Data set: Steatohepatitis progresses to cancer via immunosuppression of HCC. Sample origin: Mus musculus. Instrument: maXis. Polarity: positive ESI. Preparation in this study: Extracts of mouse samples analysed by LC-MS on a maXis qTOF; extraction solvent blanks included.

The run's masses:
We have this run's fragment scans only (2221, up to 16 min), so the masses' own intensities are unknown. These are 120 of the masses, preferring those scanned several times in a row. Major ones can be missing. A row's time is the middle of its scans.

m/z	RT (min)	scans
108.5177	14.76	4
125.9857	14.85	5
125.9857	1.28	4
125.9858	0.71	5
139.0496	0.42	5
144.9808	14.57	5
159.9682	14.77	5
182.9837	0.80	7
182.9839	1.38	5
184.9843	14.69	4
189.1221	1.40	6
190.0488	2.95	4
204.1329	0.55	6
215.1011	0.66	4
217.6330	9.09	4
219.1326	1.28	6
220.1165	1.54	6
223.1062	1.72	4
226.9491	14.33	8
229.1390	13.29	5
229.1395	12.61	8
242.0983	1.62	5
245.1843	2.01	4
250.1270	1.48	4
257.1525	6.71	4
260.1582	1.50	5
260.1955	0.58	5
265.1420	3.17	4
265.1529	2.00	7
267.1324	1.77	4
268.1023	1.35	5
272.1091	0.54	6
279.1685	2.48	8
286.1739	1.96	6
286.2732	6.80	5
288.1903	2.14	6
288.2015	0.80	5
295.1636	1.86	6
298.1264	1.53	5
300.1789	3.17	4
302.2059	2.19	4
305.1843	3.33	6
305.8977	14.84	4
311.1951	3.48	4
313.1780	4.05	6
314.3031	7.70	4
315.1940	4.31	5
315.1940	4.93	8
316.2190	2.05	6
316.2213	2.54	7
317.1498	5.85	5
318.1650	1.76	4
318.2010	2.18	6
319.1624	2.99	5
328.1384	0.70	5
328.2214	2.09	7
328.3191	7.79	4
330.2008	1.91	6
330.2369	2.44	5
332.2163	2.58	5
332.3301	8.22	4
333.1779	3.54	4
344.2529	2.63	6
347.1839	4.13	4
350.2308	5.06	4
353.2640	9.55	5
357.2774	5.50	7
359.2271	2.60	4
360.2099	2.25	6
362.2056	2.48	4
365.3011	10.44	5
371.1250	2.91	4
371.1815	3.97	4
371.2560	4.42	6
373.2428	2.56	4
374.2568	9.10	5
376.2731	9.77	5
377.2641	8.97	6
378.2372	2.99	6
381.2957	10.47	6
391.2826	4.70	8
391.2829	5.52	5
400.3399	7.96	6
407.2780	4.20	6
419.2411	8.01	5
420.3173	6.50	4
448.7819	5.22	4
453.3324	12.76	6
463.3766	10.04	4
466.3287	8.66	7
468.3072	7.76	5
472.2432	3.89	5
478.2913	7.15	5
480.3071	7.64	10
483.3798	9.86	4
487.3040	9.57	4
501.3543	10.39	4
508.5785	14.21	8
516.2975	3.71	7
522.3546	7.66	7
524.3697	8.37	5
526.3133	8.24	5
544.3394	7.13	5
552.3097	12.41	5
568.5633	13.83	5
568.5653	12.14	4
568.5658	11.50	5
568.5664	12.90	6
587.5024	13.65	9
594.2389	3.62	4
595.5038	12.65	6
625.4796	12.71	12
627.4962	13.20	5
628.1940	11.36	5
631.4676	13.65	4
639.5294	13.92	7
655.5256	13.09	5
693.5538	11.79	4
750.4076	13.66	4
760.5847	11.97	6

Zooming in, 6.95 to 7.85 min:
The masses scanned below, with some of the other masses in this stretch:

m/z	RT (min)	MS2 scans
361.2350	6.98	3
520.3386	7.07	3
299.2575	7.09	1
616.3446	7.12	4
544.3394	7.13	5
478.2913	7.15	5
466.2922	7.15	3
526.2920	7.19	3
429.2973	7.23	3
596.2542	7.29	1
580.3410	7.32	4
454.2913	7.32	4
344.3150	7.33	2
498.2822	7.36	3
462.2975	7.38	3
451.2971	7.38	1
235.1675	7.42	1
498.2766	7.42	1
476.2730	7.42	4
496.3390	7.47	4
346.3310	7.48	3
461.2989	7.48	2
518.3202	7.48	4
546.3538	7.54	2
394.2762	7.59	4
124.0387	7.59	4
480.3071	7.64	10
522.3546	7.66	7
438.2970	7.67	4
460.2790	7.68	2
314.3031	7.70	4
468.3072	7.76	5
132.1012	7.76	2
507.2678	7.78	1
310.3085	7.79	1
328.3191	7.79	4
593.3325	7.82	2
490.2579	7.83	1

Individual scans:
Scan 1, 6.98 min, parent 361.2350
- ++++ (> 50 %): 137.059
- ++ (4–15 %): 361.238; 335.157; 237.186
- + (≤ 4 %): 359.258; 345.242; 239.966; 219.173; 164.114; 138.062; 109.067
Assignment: Likely formula C22H32O4 ([M+H]+, ion C22H33O4+). This scan alone may not settle the call.
Fragment ions: 137.059 C8H9O2+; 237.186 C15H25O2+ (C7H8O2 lost); 361.238 C22H33O4+ precursor

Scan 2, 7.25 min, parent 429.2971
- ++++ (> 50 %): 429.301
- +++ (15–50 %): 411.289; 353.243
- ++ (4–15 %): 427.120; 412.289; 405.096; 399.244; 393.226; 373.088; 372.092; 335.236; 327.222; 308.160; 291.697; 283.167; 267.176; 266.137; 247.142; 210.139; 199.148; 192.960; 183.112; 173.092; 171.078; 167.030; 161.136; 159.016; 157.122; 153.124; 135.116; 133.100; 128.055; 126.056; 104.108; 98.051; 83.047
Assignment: Ion formula probably C27H41O4+. This scan alone may not settle the call.

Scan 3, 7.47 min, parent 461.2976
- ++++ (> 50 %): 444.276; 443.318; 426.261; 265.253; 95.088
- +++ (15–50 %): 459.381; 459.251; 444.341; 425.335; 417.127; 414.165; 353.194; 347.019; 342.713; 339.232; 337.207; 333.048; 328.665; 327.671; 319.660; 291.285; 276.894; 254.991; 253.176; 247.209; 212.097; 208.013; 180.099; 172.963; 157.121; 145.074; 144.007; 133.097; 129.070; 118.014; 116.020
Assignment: Ion formula probably C29H42NaO3+. This ion alone may not settle the call.

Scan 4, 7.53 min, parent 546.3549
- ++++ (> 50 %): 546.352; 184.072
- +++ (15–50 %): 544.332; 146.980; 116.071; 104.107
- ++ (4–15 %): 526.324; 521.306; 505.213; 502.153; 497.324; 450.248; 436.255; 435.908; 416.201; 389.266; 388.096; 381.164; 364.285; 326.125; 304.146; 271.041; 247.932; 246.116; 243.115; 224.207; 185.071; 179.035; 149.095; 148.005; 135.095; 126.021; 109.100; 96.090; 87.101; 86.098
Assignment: Ion formula probably C28H53NO7P+. Likely class: Glycerophospholipids.
Fragment ions: 104.107 C5H14NO+; 109.100 C8H13+; 116.071 C5H10NO2+; 149.095 C10H13O+; 179.035 C9H7O4+; 184.072 C5H15NO4P+; 364.285 C22H38NO3+ (C6H15O4P lost); 546.352 C28H53NO7P+ precursor

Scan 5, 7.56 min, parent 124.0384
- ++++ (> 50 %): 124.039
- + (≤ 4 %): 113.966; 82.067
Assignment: Composition C6H6NO2+; not identified further. This scan alone may not settle the call.

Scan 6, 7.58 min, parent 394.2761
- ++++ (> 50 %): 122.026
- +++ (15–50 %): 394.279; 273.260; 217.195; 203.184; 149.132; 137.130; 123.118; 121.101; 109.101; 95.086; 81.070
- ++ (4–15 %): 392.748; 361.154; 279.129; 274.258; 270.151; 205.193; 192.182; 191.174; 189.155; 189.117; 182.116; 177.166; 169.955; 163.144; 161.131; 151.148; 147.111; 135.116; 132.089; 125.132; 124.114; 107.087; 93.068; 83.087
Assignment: Tentatively S-geranylgeranyl-cysteine, CC(C)=CCCC(C)=CCCC(C)=CCCC(C)=CCSCC(N)C(=O)O (C23H39NO2S, [M+H]+). Likely class: Prenol lipids.
Ranked candidates for C23H39NO2S [M+H]+: S-geranylgeranyl-cysteine, CC(C)=CCCC(C)=CCCC(C)=CCCC(C)=CCSCC(N)C(=O)O 0.54; CC(C)=CCCC(C)=CCC(C=C(C)CCC=C(C)C)SCC(N)C(=O)O 0.06; CC(C)=CCCC(C)=CCCC(C)=CCCC(C)=CCNC(CS)C(=O)O 0.05; CC(C)=CCCC(C)=CCCC(C)=CCCC(C)=CCOC(=O)C(N)CS 0.03; something else 0.32
Fragment ions: 81.070 C6H9+; 83.087 C6H11+; 93.068 C7H9+; 95.086 C7H11+; 107.087 C8H11+; 109.101 C8H13+; 121.101 C9H13+; 122.026 C3H8NO2S+; 123.118 C9H15+; 125.132 C9H17+; 135.116 C10H15+; 149.132 C11H17+; 151.148 C11H19+; 161.131 C12H17+; 182.116 C10H16NO2+; 203.184 C12H27S+ (C11H13NO2 lost); 205.193 C15H25+ (C8H15NO2S lost); 217.195 C16H25+ (C7H15NO2S lost); 270.151 C14H24NO2S+ (C9H16 lost); 274.258 C16H36NS+ (C7H4O2 lost); 394.279 C23H40NO2S+ precursor

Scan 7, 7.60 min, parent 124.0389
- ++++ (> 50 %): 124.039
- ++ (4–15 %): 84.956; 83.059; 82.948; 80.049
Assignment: Ion formula probably C6H6NO2+.

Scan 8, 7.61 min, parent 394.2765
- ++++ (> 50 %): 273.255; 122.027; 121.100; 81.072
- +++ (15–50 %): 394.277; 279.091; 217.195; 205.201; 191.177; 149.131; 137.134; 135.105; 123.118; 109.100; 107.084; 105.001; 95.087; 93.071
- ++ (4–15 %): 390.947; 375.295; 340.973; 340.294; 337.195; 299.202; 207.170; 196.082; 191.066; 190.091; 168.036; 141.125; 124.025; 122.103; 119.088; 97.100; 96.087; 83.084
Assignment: Ion formula probably C23H40NO2S+.
Ranked candidates for C23H39NO2S [M+H]+: S-geranylgeranyl-cysteine, CC(C)=CCCC(C)=CCCC(C)=CCCC(C)=CCSCC(N)C(=O)O 0.39; something else 0.61
Fragment ions: 83.084 C6H11+; 93.071 C7H9+; 95.087 C7H11+; 97.100 C7H13+; 105.001 C3H5O2S+; 107.084 C8H11+; 109.100 C8H13+; 119.088 C6H15S+; 121.100 C9H13+; 122.027 C3H8NO2S+; 123.118 C9H15+; 149.131 C11H17+; 190.091 C8H16NO2S+; 217.195 C16H25+ (C7H15NO2S lost); 273.255 C20H33+ (C3H7NO2S lost); 299.202 C17H31O2S+ (C6H9N lost); 394.277 C23H40NO2S+ precursor

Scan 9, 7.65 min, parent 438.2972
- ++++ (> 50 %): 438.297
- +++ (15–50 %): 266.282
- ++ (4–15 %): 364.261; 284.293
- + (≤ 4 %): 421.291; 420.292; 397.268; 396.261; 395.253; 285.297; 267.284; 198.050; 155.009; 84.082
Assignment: Level 3: C21H44NO6P | [M+H]+ | LPE O-16:1 or isomer. The chain is known only by its carbons and double bonds. Belongs to ether lysophosphatidylethanolamine.
Fragment ions: 84.082 C5H10N+; 155.009 C3H8O5P+; 266.282 C18H36N+ (C3H9O6P lost); 284.293 C18H38NO+ (C3H7O5P lost); 364.261 C18H39NO4P+ (C3H6O2 lost); 438.297 C21H45NO6P+ precursor

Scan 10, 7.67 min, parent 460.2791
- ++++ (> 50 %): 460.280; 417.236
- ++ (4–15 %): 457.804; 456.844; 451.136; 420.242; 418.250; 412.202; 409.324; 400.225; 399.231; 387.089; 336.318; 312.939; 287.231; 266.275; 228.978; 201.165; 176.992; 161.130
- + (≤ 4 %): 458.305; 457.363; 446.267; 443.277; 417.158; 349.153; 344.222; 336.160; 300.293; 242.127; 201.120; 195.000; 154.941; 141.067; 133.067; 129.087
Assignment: Appears at about the same time as scan 9, and the two masses fit one molecule, C21H44NO6P, as [M+H]+ there and [M+Na]+ here. Tentatively the lipid LPE O-16:1 (C21H44NO6P, [M+Na]+).
Fragment ions: 176.992 C3H7NaO5P+; 201.165 C15H21+; 400.225 C18H36NNaO5P+ (C3H8O lost); 417.236 C19H39NaO6P+ (C2H5N lost); 446.267 C20H42NNaO6P+ (CH2 lost); 460.280 C21H44NNaO6P+ precursor

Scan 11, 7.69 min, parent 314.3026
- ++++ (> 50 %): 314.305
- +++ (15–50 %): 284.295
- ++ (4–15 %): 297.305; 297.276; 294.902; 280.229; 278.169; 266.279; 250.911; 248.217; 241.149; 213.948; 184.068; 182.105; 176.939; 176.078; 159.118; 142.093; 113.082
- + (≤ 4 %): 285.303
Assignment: Composition C19H40NO2+; not identified further. This scan alone may not settle the call.

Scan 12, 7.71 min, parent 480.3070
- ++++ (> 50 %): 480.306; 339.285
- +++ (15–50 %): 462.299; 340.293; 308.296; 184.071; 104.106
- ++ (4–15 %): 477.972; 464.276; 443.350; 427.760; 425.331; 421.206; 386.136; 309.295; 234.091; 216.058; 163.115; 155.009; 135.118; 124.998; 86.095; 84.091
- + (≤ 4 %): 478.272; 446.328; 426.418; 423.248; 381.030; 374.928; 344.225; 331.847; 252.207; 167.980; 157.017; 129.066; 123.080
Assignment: Composition C23H47NO7P+; not identified further. This scan alone may not settle the call.

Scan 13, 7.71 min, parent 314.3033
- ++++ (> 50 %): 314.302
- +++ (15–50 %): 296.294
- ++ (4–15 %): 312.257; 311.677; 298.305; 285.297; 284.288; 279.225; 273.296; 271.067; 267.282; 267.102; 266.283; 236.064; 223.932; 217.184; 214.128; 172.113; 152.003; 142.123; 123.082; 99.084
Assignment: Composition C19H40NO2+; not identified further. This scan alone may not settle the call.

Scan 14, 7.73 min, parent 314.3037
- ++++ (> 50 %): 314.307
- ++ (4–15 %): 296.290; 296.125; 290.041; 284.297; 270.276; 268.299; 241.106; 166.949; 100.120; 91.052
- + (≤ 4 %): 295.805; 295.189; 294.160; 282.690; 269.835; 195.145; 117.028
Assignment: Composition C19H40NO2+; not identified further. This scan alone may not settle the call.

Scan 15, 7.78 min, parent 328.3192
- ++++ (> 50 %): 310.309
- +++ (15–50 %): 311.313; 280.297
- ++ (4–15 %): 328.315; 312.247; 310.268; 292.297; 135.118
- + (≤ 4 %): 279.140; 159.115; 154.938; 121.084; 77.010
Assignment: Ion formula probably C20H42NO2+.
Fragment ions: 135.118 C10H15+; 280.297 C19H38N+ (CH4O2 lost); 292.297 C20H38N+ (2 H2O lost); 310.309 C20H40NO+ (H2O lost)

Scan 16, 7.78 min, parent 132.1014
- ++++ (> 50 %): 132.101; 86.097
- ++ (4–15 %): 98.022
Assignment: Likely formula C6H13NO2 ([M+H]+, ion C6H14NO2+). Likely class: Carboxylic acids and derivatives. This scan alone may not settle the call.
Ranked candidates for C6H13NO2 [M+H]+: Leucine, CC(C)CC(N)C(=O)O 0.24; something else 0.76
Fragment ions: 86.097 C5H12N+ (CH2O2 lost); 132.101 C6H14NO2+ precursor

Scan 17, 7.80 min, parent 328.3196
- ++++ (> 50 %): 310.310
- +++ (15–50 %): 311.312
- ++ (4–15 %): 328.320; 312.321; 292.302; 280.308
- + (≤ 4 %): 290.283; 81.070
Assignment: Likely formula C20H41NO2 ([M+H]+, ion C20H42NO2+).
Fragment ions: 292.302 C20H38N+ (2 H2O lost); 310.310 C20H40NO+ (H2O lost); 328.320 C20H42NO2+ precursor

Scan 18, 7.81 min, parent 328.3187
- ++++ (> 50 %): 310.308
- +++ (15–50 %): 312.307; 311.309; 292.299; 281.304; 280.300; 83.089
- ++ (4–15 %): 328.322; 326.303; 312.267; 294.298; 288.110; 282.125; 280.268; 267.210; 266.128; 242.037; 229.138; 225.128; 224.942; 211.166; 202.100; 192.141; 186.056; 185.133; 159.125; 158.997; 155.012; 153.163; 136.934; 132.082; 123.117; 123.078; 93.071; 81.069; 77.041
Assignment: Ion formula probably C20H42NO2+.
Fragment ions: 81.069 C6H9+; 93.071 C7H9+; 123.117 C9H15+; 153.163 C11H21+ (C9H21NO2 lost); 280.300 C19H38N+ (CH4O2 lost); 292.299 C20H38N+ (2 H2O lost); 310.308 C20H40NO+ (H2O lost); 328.322 C20H42NO2+ precursor

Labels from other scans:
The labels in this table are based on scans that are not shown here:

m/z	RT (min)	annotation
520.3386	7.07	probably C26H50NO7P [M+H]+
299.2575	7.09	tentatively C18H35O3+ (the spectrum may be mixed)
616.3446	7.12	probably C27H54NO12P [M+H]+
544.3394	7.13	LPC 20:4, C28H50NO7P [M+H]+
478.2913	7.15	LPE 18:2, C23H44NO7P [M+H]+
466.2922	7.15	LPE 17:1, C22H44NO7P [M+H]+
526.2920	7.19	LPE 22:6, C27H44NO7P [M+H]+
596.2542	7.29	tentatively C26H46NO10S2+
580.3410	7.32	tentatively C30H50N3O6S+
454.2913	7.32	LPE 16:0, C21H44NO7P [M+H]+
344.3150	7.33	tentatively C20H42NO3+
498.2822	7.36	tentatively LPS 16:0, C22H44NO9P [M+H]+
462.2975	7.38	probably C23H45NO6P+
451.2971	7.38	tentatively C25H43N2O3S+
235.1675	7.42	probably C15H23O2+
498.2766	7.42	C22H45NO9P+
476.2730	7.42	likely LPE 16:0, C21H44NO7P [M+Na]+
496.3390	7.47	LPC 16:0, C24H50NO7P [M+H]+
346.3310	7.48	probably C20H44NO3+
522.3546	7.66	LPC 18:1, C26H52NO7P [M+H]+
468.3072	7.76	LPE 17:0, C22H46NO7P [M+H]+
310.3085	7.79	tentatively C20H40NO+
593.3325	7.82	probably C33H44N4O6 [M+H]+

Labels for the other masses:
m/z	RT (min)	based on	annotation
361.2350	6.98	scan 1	probably C22H32O4 [M+H]+
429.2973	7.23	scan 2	tentatively C27H41O4+
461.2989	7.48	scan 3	tentatively C29H42NaO3+
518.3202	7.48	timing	probably [M+Na]+ of the molecule that gives 496.3390 (LPC 16:0)
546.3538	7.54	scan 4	tentatively C28H53NO7P+
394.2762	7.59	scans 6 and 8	tentatively S-geranylgeranyl-cysteine, C23H39NO2S [M+H]+
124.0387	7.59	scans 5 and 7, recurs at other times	probably C6H6NO2+ (perhaps background, or a peak's tail)
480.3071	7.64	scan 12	probably C23H47NO7P+
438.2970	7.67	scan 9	tentatively LPE O-16:1 or an isomer, C21H44NO6P [M+H]+
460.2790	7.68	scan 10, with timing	probably [M+Na]+ of the molecule that gives 438.2970 (tentatively LPE O-16:1 or an isomer)
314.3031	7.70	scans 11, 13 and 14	probably C19H40NO2+
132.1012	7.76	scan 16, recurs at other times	probably C6H13NO2 [M+H]+ (perhaps background, or a peak's tail)
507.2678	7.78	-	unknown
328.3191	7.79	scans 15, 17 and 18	probably C20H41NO2 [M+H]+
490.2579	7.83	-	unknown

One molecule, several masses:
- At 7.47 min, 2 masses probably come from one molecule, LPC 16:0 (C24H50NO7P): 496.3390 [M+H]+ and 518.3202 [M+Na]+.
- At 7.67 min, 2 masses probably come from one molecule, tentatively LPE O-16:1 or an isomer (C21H44NO6P): 438.2970 [M+H]+ and 460.2790 [M+Na]+.